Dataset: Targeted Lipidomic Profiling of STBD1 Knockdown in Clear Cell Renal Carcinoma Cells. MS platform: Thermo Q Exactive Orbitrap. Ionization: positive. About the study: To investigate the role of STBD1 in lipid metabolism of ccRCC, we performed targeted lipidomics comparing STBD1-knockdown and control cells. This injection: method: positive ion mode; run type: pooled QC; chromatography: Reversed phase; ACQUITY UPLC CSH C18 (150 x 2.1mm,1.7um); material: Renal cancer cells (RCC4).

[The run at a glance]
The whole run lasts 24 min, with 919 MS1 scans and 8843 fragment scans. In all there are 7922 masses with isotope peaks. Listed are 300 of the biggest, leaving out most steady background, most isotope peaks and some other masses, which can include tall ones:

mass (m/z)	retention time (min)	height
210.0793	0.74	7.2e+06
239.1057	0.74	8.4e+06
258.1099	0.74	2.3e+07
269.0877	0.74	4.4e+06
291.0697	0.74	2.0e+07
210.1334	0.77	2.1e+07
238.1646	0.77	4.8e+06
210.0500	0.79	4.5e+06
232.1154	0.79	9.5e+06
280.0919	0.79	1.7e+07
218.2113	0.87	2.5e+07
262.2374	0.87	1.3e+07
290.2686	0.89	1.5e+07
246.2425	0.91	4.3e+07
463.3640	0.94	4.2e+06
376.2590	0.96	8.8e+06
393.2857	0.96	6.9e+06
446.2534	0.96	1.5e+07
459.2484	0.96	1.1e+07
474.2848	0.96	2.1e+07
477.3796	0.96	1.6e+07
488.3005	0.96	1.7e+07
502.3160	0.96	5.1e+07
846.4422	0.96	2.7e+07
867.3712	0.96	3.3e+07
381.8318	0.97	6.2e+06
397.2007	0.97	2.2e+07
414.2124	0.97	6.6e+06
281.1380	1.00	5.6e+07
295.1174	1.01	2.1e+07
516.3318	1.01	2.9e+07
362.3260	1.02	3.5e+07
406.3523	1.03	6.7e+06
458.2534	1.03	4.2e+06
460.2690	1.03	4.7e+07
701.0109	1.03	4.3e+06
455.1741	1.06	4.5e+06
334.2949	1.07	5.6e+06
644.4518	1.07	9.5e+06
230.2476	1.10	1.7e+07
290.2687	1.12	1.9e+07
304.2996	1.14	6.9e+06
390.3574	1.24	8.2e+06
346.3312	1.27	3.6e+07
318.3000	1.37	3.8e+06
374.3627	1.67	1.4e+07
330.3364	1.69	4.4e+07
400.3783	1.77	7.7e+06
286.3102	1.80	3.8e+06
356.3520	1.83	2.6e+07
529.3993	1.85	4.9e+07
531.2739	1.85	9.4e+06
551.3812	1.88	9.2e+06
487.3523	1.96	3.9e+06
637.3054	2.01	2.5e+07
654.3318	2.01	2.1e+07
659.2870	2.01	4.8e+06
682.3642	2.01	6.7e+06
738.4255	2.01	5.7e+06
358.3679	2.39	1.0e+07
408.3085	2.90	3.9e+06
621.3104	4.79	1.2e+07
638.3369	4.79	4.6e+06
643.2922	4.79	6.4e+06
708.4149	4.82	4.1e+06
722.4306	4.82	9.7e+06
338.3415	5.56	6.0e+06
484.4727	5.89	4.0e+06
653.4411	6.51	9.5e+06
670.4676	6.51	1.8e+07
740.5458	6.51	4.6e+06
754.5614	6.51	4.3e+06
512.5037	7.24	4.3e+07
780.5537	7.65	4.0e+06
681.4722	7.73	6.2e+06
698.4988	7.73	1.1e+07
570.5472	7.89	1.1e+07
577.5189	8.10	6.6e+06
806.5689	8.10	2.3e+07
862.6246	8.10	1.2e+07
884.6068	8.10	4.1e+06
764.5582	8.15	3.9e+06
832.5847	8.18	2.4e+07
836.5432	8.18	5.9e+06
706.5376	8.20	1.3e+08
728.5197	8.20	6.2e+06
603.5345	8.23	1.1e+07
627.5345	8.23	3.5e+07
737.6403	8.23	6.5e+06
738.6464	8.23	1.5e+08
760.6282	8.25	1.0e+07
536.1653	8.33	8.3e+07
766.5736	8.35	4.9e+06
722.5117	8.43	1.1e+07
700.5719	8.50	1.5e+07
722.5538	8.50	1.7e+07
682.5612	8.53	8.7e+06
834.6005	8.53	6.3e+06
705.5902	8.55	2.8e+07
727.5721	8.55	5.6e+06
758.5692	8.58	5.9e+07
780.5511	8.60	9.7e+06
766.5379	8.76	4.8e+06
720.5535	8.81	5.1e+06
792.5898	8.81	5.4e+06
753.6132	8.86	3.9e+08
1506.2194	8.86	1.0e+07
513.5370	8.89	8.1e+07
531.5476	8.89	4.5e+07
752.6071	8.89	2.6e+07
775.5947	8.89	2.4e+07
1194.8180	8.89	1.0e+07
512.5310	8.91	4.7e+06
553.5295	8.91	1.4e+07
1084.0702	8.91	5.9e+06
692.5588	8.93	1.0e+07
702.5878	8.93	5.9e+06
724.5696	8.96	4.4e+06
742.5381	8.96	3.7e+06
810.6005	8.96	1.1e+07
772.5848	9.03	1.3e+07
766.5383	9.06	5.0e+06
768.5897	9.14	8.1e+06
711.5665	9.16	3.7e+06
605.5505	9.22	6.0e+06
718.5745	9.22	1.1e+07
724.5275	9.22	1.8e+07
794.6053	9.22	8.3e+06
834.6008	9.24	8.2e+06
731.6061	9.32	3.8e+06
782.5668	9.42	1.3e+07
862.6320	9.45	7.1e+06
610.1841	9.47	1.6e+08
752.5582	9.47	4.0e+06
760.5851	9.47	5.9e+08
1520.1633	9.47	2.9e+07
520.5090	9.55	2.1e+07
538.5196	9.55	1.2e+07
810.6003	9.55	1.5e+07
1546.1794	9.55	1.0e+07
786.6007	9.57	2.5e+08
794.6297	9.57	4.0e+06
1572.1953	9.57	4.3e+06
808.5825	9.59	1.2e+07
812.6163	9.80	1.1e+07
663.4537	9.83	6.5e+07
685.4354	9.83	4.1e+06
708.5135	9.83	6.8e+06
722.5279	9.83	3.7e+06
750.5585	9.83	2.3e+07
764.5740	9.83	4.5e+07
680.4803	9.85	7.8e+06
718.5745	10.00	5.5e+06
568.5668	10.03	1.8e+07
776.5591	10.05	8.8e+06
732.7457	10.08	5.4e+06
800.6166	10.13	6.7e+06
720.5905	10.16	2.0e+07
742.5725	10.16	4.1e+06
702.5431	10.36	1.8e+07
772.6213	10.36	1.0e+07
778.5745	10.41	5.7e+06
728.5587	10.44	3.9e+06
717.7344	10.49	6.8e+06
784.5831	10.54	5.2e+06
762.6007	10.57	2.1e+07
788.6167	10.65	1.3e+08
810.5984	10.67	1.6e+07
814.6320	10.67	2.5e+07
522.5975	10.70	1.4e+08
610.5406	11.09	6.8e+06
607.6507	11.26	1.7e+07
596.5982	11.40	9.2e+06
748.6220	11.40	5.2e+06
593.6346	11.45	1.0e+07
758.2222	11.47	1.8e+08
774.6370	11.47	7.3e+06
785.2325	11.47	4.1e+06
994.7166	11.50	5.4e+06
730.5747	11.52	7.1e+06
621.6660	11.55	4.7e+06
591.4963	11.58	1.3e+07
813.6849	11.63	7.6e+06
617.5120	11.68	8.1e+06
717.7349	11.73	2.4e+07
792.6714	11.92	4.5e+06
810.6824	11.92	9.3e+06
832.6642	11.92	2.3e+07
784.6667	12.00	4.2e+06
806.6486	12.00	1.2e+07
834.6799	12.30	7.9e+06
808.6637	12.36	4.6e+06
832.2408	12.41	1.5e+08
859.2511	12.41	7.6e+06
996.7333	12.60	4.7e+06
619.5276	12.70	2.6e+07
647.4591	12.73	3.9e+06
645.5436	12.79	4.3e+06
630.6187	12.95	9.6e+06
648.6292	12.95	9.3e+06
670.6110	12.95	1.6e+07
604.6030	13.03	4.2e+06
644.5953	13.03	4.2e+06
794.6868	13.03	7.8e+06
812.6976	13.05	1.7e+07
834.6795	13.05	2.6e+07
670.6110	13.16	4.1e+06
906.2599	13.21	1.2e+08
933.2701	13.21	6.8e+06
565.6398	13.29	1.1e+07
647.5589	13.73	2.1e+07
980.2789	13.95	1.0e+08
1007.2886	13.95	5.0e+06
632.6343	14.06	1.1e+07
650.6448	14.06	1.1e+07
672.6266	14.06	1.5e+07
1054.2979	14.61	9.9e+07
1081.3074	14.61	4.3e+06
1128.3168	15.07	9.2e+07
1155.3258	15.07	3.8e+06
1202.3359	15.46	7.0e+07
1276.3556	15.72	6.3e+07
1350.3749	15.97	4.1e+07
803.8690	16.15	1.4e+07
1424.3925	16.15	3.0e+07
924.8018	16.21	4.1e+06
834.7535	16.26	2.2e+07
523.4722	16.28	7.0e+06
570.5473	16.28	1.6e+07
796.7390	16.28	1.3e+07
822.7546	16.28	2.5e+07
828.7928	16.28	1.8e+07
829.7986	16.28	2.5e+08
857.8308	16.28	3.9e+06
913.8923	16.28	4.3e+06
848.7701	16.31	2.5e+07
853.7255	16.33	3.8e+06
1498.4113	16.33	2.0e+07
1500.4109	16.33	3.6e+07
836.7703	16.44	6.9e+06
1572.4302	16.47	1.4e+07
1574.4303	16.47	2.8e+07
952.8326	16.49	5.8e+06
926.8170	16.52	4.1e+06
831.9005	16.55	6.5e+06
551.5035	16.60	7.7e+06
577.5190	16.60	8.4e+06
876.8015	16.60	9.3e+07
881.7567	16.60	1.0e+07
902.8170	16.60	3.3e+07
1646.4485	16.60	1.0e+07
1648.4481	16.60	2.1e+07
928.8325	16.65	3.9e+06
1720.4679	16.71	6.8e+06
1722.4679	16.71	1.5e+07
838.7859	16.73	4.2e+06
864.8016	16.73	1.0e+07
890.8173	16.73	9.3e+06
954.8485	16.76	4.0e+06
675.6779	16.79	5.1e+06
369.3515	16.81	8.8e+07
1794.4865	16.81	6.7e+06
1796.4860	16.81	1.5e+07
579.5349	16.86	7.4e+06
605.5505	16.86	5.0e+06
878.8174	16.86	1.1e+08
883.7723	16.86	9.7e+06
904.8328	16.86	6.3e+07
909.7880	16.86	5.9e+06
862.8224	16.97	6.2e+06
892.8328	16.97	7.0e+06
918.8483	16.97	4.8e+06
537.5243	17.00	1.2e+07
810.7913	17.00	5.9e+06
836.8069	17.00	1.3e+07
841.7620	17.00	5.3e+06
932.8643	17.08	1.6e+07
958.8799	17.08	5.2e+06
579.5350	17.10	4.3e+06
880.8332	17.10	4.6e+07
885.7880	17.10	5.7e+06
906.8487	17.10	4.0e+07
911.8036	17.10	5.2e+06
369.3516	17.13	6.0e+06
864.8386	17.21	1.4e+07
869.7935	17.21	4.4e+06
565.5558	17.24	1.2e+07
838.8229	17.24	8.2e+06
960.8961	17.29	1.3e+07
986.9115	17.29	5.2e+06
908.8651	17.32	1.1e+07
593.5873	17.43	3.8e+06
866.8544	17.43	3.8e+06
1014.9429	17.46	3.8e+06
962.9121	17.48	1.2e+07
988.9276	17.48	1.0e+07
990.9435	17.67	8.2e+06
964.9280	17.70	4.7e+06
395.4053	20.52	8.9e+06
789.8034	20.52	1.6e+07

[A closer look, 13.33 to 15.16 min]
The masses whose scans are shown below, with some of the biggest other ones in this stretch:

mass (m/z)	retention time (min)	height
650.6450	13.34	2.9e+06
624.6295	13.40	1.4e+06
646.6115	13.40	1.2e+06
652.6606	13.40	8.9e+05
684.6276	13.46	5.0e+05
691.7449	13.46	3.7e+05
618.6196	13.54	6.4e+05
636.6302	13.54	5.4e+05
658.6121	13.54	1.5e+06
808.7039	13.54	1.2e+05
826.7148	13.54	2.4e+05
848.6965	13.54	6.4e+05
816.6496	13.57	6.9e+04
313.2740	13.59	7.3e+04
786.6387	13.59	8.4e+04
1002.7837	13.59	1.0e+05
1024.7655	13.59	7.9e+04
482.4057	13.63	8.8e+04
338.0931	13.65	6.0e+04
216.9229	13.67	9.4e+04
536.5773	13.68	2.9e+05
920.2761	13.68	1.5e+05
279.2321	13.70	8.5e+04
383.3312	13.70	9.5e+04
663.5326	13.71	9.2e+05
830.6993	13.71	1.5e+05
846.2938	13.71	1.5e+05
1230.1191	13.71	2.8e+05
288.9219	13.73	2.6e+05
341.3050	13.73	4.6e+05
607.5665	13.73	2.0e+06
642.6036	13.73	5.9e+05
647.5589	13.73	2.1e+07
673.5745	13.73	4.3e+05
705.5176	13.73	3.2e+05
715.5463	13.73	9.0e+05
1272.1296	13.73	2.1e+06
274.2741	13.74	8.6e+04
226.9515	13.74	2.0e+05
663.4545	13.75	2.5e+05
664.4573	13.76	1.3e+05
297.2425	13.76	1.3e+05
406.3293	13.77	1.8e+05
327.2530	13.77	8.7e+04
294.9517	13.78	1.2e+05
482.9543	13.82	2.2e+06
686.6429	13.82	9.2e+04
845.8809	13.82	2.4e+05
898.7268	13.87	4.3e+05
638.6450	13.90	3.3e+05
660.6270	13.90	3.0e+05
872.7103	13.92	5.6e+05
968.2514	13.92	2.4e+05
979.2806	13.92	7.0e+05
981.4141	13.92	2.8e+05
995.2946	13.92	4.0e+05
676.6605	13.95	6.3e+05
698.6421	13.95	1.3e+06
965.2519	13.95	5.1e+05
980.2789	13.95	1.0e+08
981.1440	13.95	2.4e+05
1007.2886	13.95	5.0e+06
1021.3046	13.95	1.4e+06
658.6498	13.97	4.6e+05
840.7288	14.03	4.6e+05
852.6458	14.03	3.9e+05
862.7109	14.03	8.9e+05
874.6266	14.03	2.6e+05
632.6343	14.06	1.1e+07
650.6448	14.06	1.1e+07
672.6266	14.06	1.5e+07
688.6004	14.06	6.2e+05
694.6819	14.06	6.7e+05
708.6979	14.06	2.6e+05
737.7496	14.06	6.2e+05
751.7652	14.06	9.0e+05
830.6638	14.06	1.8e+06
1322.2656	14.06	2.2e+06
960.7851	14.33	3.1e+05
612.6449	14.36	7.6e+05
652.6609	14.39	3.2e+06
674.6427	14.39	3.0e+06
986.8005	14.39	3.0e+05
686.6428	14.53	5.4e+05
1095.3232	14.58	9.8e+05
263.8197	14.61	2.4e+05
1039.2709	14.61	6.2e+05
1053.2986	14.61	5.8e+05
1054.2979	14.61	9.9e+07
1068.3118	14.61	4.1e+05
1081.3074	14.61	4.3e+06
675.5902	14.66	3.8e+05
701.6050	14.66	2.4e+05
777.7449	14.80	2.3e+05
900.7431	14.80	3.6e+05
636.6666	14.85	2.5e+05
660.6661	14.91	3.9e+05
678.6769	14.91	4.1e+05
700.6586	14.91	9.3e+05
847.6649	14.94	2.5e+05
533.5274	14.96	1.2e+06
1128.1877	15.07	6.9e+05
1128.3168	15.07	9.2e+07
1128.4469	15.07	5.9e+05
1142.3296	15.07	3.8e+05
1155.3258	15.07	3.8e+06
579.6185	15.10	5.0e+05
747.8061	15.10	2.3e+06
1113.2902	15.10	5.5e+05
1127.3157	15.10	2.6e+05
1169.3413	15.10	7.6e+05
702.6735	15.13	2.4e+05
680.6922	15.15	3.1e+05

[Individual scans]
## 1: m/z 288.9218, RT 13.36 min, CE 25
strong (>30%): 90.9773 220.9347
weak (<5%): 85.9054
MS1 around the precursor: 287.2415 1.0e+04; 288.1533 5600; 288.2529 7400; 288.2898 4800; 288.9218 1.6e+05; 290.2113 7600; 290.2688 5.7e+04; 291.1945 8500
Likely inorganic or metal-containing ion. A better scan would help confirm this.

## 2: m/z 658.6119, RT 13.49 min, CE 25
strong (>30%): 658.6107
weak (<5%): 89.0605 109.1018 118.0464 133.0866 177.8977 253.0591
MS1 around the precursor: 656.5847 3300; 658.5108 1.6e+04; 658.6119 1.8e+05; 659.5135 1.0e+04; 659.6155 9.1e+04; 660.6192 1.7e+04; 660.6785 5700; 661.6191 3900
Lipid Cer 41:1;O2 (C41H81NO3, [M+Na]+); chains and positions are not fixed. Another ion of the same compound would help confirm this.

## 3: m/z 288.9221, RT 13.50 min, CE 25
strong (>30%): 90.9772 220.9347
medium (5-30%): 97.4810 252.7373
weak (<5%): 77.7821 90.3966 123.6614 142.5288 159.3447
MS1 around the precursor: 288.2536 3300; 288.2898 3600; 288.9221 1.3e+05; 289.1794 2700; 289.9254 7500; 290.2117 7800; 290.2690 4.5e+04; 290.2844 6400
Likely inorganic or metal-containing ion. A better scan would help confirm this.

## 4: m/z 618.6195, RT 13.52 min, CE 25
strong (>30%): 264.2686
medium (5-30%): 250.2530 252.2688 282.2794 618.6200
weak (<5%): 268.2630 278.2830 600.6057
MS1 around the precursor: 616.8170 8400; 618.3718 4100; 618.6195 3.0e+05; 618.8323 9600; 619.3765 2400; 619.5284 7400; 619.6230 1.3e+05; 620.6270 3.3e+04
Fragments are those of a ceramide. Mass fits Cer 18:1;O2/23:0, C41H81NO3, as [M+H-H2O]+.

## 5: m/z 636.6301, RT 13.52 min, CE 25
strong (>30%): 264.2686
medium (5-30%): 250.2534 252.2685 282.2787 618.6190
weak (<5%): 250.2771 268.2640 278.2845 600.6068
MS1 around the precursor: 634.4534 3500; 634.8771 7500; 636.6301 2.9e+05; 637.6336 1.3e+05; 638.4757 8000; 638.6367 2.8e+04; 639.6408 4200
Elutes with scan 2, and together they fit one molecule, C41H81NO3, as [M+Na]+ there and [M+H]+ here. ceramide; Cer 18:1;O2/23:0; C41H81NO3; [M+H]+.

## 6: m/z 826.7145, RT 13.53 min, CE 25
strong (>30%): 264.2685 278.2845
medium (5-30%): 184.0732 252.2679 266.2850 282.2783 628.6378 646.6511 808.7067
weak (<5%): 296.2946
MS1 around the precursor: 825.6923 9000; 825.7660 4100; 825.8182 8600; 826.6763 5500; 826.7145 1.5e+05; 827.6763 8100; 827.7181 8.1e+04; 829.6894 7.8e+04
Level 3: HexCer 43:1;O2 | C49H95NO8 | [M+H]+. Sum composition; the individual chains are not resolved.

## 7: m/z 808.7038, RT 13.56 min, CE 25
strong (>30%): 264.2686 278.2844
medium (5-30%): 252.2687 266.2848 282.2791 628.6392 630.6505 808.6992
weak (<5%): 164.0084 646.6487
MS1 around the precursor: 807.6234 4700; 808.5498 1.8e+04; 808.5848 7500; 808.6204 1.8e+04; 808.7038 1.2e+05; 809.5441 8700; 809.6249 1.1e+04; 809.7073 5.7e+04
Comes out with scan 6, and the two masses fit one molecule, C49H95NO8, as [M+H]+ there and [M+H-H2O]+ here. So this ion is probably C49H94NO7+.

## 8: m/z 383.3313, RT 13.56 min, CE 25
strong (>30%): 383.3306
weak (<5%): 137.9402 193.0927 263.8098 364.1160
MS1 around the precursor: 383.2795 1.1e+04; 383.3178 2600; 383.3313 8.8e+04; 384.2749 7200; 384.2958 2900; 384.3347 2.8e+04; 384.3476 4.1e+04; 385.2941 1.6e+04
Tentative composition C27H43O+. A better scan would help confirm this.

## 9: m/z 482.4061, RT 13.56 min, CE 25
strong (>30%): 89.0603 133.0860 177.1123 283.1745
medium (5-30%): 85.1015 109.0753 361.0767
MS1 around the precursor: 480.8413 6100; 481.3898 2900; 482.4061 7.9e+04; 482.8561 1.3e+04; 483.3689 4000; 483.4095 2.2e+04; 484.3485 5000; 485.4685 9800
Ion C25H56NO7+, likely [M+NH4]+ of C25H52O7; structure open. Likely class: Organooxygen compounds.
Chance of each structure for C25H52O7 [M+NH4]+:
  CCCCCCCCCCCCCOCCOCCOCCOCCOCCOCCO: 0.28
  CCCCCCCCCCCC(C)OCCOCCOCCOCCOCCOCCO (in silico): 0.06
  other: 0.66

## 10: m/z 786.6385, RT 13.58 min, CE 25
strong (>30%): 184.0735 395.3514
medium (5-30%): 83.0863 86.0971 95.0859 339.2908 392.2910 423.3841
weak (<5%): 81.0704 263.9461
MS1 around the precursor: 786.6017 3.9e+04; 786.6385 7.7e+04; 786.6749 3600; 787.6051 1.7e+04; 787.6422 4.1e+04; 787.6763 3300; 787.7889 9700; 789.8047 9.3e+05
Composition C45H89NO7P+; not identified further. Likely class: Glycerophospholipids.

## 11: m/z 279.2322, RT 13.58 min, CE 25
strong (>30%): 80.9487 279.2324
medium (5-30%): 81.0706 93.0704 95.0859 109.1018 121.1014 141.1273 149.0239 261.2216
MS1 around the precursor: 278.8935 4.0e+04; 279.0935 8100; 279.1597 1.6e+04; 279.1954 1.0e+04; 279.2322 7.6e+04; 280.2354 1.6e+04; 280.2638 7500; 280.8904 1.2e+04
Composition C18H31O2+; not identified further. The spectrum may be mixed.

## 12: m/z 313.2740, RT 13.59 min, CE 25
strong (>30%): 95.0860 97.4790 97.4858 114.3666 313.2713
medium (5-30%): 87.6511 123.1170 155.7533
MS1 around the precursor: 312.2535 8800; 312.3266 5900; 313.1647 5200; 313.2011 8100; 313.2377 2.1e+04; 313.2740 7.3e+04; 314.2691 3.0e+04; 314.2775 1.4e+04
Tentative composition C19H37O3+. A better scan would help confirm this. Some main peaks are unassigned, so the spectrum may be mixed.

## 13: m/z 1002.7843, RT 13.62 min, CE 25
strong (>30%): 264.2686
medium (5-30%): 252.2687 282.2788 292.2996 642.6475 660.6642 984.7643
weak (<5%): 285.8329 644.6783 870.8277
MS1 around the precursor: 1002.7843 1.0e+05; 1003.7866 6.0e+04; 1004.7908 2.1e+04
Composition C56H108NO13+; not identified further. A better scan would help confirm this.

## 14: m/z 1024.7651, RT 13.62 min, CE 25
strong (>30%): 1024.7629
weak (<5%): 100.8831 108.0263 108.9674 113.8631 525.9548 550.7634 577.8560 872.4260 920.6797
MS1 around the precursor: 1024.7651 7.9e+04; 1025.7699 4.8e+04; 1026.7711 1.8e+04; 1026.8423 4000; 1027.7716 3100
Composition C56H107NNaO13+; not identified further. Another ion of the same compound would help confirm this.

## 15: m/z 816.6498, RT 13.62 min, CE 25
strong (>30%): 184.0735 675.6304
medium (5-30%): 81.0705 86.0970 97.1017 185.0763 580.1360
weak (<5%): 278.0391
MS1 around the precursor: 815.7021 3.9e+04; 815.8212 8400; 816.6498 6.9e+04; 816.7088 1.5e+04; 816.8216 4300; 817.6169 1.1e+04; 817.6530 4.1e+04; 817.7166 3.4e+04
Precursor ion composition C46H91NO8P+; no structure assigned.

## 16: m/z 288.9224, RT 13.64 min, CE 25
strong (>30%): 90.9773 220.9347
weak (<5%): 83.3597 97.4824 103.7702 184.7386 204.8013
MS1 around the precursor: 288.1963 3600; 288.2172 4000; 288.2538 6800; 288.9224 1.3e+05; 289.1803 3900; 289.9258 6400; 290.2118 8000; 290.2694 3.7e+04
Likely inorganic or metal-containing ion. A better scan would help confirm this.

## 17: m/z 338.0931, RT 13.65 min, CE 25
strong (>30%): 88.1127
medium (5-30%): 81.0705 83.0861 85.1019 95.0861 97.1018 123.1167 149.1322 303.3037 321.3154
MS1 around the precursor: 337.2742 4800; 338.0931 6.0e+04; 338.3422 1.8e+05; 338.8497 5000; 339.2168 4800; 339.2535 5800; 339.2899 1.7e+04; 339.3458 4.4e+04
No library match. Formula candidates: C19H17NO3P+ 0.12. Small ions: 97.1018 C7H13+, 95.0861 C7H11+, 88.1127 C5H14N+, 83.0861 C6H11+, 81.0705 C6H9+. The spectrum may be mixed.

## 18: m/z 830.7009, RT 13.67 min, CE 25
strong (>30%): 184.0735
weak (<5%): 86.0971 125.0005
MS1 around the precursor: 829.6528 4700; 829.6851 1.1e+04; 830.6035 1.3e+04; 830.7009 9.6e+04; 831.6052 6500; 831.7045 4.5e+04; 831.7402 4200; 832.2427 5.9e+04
[M+H]+ of PC O-40:1, C48H96NO7P (rule-based lipid annotation).

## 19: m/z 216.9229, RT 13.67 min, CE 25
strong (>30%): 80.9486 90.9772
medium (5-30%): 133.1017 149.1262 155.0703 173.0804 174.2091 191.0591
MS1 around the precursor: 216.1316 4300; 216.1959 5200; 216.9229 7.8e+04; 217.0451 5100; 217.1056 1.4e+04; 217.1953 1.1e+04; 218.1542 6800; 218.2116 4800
Reads as salt cluster ion (C2H2O4ClNa4+).

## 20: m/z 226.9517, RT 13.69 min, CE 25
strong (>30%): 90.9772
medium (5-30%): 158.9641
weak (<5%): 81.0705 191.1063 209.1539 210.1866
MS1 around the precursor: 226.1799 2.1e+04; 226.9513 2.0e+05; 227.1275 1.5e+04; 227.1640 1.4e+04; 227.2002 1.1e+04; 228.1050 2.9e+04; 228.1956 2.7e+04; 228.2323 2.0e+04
Likely salt cluster ion.

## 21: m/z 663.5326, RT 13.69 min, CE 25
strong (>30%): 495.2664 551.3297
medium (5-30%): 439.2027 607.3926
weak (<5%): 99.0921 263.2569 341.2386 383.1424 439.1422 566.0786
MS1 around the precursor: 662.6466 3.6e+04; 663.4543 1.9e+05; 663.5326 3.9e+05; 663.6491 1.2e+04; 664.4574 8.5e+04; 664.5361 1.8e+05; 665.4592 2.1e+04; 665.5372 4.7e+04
Composition C39H76KO5+; not identified further. Another ion of the same compound would help confirm this. Some main peaks are unassigned, so the spectrum may be mixed.

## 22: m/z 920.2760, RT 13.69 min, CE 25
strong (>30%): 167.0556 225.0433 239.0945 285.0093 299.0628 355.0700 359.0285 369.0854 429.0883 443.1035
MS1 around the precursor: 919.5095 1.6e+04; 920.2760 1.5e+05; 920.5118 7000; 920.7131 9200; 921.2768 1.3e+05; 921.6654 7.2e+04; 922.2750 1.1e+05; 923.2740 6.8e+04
Likely siloxane background ion.

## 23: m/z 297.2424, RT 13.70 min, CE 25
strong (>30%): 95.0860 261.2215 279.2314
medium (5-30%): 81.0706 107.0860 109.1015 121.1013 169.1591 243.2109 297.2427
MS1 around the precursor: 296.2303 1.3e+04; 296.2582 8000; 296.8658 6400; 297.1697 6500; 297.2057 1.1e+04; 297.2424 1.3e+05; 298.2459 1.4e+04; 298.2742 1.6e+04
Composition C18H33O3+; not identified further.

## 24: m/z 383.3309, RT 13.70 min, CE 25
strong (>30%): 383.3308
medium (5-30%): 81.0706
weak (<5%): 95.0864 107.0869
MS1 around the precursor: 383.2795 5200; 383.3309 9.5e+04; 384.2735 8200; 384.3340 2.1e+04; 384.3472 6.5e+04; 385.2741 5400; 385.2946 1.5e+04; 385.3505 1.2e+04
Composition C27H43O+; not identified further. Likely class: Steroids and steroid derivatives.
Chance of each structure for C27H42O [M+H]+:
  3,5-cholestadien-7-one, CC(C)CCCC(C)C1CCC2C3C(=O)C=C4C=CCCC4(C)C3CCC12C: 0.38
  CC(C)CCCC(C)C1CCC2C3C(C=O)=C4C=CCCC4(C)C3CCC12C: 0.15
  COC1CC2C3CCC(C(C)C=CC4CC4)C3(C)CCC2C2(C)CCC3CC312: 0.07
  CC(C)CCCC(C)C1CCC2C3=CC=C4CC(=O)CCC4(C)C3CCC21C: 0.05
  other: 0.35

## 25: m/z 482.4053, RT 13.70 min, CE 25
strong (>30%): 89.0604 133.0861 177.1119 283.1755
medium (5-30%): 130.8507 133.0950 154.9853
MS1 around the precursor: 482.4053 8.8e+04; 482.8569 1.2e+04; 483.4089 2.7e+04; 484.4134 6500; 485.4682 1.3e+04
Ion C25H56NO7+, likely [M+NH4]+ of C25H52O7; structure open. Likely class: Organooxygen compounds.
Chance of each structure for C25H52O7 [M+NH4]+:
  CCCCCCCCCCCCCOCCOCCOCCOCCOCCOCCO: 0.28
  CCCCCCCCCCCC(C)OCCOCCOCCOCCOCCOCCO (in silico): 0.06
  other: 0.66

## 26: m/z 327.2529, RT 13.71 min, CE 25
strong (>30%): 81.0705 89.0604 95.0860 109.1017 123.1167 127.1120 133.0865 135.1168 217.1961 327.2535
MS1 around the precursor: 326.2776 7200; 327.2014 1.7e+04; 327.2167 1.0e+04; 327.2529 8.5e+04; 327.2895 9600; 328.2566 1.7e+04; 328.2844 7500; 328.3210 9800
Composition C19H35O4+; not identified further.

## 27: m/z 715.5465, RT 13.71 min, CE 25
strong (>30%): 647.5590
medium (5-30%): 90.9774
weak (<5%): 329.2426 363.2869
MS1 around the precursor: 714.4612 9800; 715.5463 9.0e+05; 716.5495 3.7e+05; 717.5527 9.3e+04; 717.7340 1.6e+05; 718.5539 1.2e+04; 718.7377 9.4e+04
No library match. Formula candidates: C39H75N2O9+ 0.36.

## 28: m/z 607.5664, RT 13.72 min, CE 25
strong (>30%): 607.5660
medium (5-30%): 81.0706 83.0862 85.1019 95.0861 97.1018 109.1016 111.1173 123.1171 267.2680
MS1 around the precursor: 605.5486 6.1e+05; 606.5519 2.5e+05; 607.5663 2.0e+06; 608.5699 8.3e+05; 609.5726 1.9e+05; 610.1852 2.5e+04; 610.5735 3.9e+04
Composition C39H75O4+; not identified further. Likely class: Glycerolipids.

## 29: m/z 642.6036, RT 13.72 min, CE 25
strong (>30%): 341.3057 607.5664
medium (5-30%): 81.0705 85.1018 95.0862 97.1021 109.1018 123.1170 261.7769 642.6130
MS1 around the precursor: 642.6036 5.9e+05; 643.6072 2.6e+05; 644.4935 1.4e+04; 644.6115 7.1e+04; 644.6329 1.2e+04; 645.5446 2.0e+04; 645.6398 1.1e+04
Elutes with scan 21, and together they fit one molecule, C39H76O5, as [M+K]+ there and [M+NH4]+ here. DG 18:0_18:0, C39H76O5, [M+NH4]+; diacylglycerol by its class-specific fragments.

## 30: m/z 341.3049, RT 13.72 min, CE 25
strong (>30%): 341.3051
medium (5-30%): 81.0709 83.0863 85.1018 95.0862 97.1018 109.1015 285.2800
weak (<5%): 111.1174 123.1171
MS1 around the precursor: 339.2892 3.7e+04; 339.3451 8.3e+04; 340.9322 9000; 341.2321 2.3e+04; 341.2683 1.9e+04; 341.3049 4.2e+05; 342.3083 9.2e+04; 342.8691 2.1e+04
Composition C21H41O3+; not identified further. Likely class: Glycerolipids.

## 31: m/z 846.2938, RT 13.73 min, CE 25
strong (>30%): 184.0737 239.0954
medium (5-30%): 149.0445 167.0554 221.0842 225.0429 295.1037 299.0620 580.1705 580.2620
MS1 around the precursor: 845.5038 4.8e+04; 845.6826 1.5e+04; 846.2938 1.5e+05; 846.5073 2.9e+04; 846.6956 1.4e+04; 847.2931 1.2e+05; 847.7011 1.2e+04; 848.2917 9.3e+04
Likely siloxane background ion. A better scan would help confirm this.

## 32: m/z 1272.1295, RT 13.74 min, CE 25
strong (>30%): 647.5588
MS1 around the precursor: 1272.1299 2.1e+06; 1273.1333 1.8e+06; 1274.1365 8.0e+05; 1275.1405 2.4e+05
Elutes with scan 29, and the two masses fit one molecule, C39H76O5, as [M+NH4]+ there and [2M+Na]+ here. So this ion is probably C78H152NaO10+.

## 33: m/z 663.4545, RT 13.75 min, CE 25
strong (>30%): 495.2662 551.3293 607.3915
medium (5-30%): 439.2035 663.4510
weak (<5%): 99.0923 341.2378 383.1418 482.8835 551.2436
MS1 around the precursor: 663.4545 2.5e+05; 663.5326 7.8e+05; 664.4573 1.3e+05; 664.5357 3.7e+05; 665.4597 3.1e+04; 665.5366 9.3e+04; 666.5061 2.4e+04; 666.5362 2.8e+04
[M+H]+ of Tris(2,4-di-tert-butylphenyl)phosphate (C42H63O4P); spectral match. CC(C)(C)c1ccc(OP(=O)(Oc2ccc(C(C)(C)C)cc2C(C)(C)C)Oc2ccc(C(C)(C)C)cc2C(C)(C)C)c(C(C)(C)C)c1

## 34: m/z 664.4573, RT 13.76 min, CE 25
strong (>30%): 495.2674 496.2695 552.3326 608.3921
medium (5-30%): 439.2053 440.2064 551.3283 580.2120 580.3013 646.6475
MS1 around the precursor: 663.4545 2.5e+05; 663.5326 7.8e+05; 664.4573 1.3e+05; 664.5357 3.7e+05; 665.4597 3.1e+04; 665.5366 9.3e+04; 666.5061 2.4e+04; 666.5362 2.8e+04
Composition C42H64O4P+; not identified further. What was isolated is the M+1 isotope of that ion. The spectrum may be mixed.

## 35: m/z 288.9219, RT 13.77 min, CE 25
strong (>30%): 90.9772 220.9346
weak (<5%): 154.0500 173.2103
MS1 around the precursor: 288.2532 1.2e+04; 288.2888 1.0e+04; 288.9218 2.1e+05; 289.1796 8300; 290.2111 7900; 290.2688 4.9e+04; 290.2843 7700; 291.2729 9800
Likely inorganic or metal-containing ion.

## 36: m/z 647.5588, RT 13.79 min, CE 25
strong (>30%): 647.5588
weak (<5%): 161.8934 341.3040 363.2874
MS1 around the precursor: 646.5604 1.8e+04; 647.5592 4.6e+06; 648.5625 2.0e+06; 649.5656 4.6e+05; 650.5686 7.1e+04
Comes out with scan 29, and together they fit one molecule, C39H76O5, as [M+NH4]+ there and [M+Na]+ here. So this ion is probably C39H76NaO5+.

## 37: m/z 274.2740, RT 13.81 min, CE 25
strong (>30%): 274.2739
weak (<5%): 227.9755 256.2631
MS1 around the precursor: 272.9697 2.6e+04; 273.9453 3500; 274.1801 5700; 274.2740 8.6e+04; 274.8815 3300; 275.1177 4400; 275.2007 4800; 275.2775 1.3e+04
Tentative composition C16H36NO2+. A better scan would help confirm this.

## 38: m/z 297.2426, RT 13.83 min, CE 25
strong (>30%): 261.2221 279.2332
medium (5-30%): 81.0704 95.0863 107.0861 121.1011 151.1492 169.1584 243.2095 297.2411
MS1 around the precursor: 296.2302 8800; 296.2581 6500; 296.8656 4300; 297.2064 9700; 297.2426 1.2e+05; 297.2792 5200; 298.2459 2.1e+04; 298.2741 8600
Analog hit: 12-Ketolithocholic acid | CC(CCC(=O)O)C1CCC2C3CCC4CC(O)CCC4(C)C3CC(=O)C12C | [M+H-H2O]+ | delta -76.0313 | -C6H4. That gives C18H33O3+. The link is tentative.

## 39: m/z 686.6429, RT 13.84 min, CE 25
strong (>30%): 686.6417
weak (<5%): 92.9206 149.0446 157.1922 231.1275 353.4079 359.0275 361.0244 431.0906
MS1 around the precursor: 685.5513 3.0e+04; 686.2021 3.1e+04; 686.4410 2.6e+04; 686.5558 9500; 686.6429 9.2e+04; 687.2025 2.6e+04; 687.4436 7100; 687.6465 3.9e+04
Composition C43H85NNaO3+; not identified further. Another ion of the same compound would help confirm this.

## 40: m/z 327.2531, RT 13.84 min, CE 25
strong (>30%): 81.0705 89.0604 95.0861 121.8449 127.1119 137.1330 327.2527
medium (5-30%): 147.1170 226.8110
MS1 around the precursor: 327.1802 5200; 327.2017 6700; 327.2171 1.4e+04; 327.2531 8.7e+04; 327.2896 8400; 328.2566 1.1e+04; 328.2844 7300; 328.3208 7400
Tentative composition C19H35O4+.
Chance of each structure for C19H34O4 [M+H]+:
  CCCCC(C)CC1(CC)C=C(CC)C(CC(=O)OCC)OO1: 0.11
  Avocadyne 2-acetate, C#CCCCCCCCCCCCC(O)CC(CO)OC(C)=O: 0.03
  other: 0.86

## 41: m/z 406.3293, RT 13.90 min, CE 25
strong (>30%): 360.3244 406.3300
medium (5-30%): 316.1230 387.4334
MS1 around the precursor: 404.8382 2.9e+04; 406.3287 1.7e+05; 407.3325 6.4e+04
Composition C23H45NNaO3+; not identified further.
Chance of each structure for C23H45NO3 [M+Na]+:
  Serinolamide A, CCCCCCCCCCCCCC=CCCC(=O)N(C)C(CO)COC: 0.26
  11-(dodecanoylamino)undecanoic acid, CCCCCCCCCCCC(=O)NCCCCCCCCCCC(=O)O: 0.04
  other: 0.70

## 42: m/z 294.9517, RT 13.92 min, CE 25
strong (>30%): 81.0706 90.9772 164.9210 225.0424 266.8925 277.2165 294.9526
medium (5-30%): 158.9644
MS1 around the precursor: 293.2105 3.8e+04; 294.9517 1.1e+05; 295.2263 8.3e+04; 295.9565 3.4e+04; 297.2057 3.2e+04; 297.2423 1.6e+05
Likely inorganic or metal-containing ion. A better scan would help confirm this.

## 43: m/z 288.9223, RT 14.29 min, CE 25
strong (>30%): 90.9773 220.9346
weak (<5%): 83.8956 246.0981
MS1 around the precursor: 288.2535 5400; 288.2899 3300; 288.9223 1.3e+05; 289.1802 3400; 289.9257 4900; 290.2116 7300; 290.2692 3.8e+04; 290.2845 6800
Likely inorganic or metal-containing ion.

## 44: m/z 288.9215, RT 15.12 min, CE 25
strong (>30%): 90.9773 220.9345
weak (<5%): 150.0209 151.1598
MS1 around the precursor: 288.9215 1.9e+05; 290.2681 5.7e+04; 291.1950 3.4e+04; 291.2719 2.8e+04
Likely inorganic or metal-containing ion.

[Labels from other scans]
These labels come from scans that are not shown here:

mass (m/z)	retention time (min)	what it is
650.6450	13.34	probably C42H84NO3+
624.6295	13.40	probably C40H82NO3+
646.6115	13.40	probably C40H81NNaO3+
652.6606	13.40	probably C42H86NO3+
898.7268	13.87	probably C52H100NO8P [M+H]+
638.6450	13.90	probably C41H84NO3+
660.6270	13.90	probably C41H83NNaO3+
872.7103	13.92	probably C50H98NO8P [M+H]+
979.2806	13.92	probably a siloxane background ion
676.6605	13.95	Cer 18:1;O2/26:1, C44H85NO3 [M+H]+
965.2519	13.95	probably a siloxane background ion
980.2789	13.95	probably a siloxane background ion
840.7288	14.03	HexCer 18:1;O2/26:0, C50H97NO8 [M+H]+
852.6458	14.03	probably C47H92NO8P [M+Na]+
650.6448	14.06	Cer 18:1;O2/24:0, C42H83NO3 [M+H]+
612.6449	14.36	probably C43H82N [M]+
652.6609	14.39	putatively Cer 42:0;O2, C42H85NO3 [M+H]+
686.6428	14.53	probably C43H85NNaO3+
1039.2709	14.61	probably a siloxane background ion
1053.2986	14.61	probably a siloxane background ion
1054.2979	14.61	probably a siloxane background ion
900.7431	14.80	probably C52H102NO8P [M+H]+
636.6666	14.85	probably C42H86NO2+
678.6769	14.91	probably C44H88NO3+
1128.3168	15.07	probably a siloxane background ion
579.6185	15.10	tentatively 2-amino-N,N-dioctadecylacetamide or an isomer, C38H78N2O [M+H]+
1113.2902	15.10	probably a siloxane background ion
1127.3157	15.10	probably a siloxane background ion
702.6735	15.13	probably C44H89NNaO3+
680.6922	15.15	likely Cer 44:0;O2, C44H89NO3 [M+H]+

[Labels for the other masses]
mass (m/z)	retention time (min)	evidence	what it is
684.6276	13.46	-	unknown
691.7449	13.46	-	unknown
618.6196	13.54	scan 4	Cer 18:1;O2/23:0, C41H81NO3 [M+H-H2O]+
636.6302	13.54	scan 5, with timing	probably [M+H]+ of the molecule that gives 658.6121 (likely Cer 41:1;O2)
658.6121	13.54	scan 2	likely Cer 41:1;O2, C41H81NO3 [M+Na]+
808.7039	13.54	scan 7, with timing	probably [M+H-H2O]+ of the molecule that gives 826.7148 (HexCer 43:1;O2)
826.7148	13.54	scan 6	HexCer 43:1;O2, C49H95NO8 [M+H]+
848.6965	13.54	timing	probably [M+Na]+ of the molecule that gives 826.7148 (HexCer 43:1;O2)
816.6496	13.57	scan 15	C46H91NO8P+
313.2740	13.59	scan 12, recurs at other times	tentatively C19H37O3+ (the spectrum may be mixed) (perhaps background, or a peak's tail)
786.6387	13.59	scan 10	C45H89NO7P+
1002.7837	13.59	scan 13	probably C56H108NO13+
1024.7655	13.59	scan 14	probably C56H107NNaO13+
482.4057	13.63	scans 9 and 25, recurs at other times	probably C25H52O7 [M+NH4]+ (perhaps background, or a peak's tail)
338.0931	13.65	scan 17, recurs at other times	unknown (perhaps background, or a peak's tail)
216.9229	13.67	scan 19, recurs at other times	probably a salt cluster ion (perhaps background, or a peak's tail)
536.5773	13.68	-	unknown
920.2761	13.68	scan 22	probably a siloxane background ion
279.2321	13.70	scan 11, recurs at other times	C18H31O2+ (the spectrum may be mixed) (perhaps background, or a peak's tail)
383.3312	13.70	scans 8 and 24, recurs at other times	tentatively C27H43O+ (perhaps background, or a peak's tail)
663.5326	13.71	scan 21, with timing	probably [M+K]+ of the molecule that gives 642.6036 (DG 18:0_18:0)
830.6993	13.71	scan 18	PC O-40:1, C48H96NO7P [M+H]+
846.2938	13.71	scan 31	probably a siloxane background ion
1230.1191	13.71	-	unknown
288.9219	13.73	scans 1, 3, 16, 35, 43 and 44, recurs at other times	probably an inorganic or metal-containing ion (perhaps background, or a peak's tail)
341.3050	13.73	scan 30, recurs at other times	C21H41O3+ (perhaps background, or a peak's tail)
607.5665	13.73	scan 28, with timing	probably [M+H-H2O]+ of the molecule that gives 642.6036 (DG 18:0_18:0)
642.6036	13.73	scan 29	DG 18:0_18:0, C39H76O5 [M+NH4]+
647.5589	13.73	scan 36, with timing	probably [M+Na]+ of the molecule that gives 642.6036 (DG 18:0_18:0)
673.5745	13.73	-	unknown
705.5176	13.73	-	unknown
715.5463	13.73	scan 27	unknown
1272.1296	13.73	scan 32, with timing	probably [2M+Na]+ of the molecule that gives 642.6036 (DG 18:0_18:0)
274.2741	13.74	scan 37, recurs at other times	tentatively C16H36NO2+ (perhaps background, or a peak's tail)
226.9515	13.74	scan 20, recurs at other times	probably a salt cluster ion (perhaps background, or a peak's tail)
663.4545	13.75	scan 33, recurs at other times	putatively Tris(2,4-di-tert-butylphenyl)phosphate, C42H63O4P [M+H]+, usually a lab contaminant (perhaps background, or a peak's tail)
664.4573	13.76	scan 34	perhaps an isotope peak of C42H64O4P+
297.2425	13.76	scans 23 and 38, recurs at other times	C18H33O3+ (perhaps background, or a peak's tail)
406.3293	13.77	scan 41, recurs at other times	C23H45NNaO3+ (perhaps background, or a peak's tail)
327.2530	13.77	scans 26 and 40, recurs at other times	C19H35O4+ (perhaps background, or a peak's tail)
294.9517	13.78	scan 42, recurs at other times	probably an inorganic or metal-containing ion (perhaps background, or a peak's tail)
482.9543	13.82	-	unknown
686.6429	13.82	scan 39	probably C43H85NNaO3+
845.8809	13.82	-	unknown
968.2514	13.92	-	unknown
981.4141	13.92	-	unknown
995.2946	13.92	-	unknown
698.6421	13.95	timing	probably [M+Na]+ of the molecule that gives 676.6605 (Cer 18:1;O2/26:1)
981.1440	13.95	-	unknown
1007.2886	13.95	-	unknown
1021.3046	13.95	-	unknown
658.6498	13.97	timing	probably [M+H-H2O]+ of the molecule that gives 676.6605 (Cer 18:1;O2/26:1)
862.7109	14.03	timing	probably [M+Na]+ of the molecule that gives 840.7288 (HexCer 18:1;O2/26:0)
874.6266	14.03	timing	probably [M+2Na-H]+ of the molecule that gives 852.6458 (C47H92NO8P)
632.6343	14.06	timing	probably [M+H-H2O]+ of the molecule that gives 650.6448 (Cer 18:1;O2/24:0)
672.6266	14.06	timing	probably [M+Na]+ of the molecule that gives 650.6448 (Cer 18:1;O2/24:0)
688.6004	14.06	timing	probably [M+K]+ of the molecule that gives 650.6448 (Cer 18:1;O2/24:0)
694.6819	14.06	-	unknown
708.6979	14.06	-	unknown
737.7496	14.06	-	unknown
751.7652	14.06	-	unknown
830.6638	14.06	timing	probably [M+H]+ of the molecule that gives 852.6458 (C47H92NO8P)
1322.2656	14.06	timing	probably [2M+Na]+ of the molecule that gives 650.6448 (Cer 18:1;O2/24:0)
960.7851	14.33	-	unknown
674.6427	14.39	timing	probably [M+Na]+ of the molecule that gives 652.6609 (putatively Cer 42:0;O2)
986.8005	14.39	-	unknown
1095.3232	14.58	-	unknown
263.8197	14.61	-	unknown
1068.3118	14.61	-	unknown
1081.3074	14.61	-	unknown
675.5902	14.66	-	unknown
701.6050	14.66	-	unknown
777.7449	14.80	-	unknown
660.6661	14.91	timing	probably [M+H-H2O]+ of the molecule that gives 678.6769 (C44H87NO3)
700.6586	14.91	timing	probably [M+Na]+ of the molecule that gives 678.6769 (C44H87NO3)
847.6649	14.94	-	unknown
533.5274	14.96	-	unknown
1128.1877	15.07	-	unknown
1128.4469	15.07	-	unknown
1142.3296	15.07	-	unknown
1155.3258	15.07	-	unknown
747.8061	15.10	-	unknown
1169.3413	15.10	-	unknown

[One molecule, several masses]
- At 13.54 min, 2 masses probably come from one molecule, likely Cer 41:1;O2 (C41H81NO3): 658.6121 [M+Na]+ and 636.6302 [M+H]+.
- At 13.54 min, 3 masses probably come from one molecule, HexCer 43:1;O2 (C49H95NO8): 826.7148 [M+H]+, 848.6965 [M+Na]+ and 808.7039 [M+H-H2O]+.
- At 13.73 min, 5 masses probably come from one molecule, DG 18:0_18:0 (C39H76O5): 642.6036 [M+NH4]+, 647.5589 [M+Na]+, 663.5326 [M+K]+, 607.5665 [M+H-H2O]+ and 1272.1296 [2M+Na]+.
- At 13.95 min, 3 masses probably come from one molecule, Cer 18:1;O2/26:1 (C44H85NO3): 676.6605 [M+H]+, 698.6421 [M+Na]+ and 658.6498 [M+H-H2O]+.
- At 14.03 min, 2 masses probably come from one molecule, HexCer 18:1;O2/26:0 (C50H97NO8): 840.7288 [M+H]+ and 862.7109 [M+Na]+.
- At 14.03 min, 3 masses probably come from one molecule, C47H92NO8P: 852.6458 [M+Na]+, 830.6638 [M+H]+ and 874.6266 [M+2Na-H]+.
- At 14.06 min, 5 masses probably come from one molecule, Cer 18:1;O2/24:0 (C42H83NO3): 650.6448 [M+H]+, 672.6266 [M+Na]+, 688.6004 [M+K]+, 632.6343 [M+H-H2O]+ and 1322.2656 [2M+Na]+.
- At 14.39 min, 2 masses probably come from one molecule, putatively Cer 42:0;O2 (C42H85NO3): 652.6609 [M+H]+ and 674.6427 [M+Na]+.
- At 14.91 min, 3 masses probably come from one molecule, C44H87NO3: 678.6769 [M+H]+, 700.6586 [M+Na]+ and 660.6661 [M+H-H2O]+.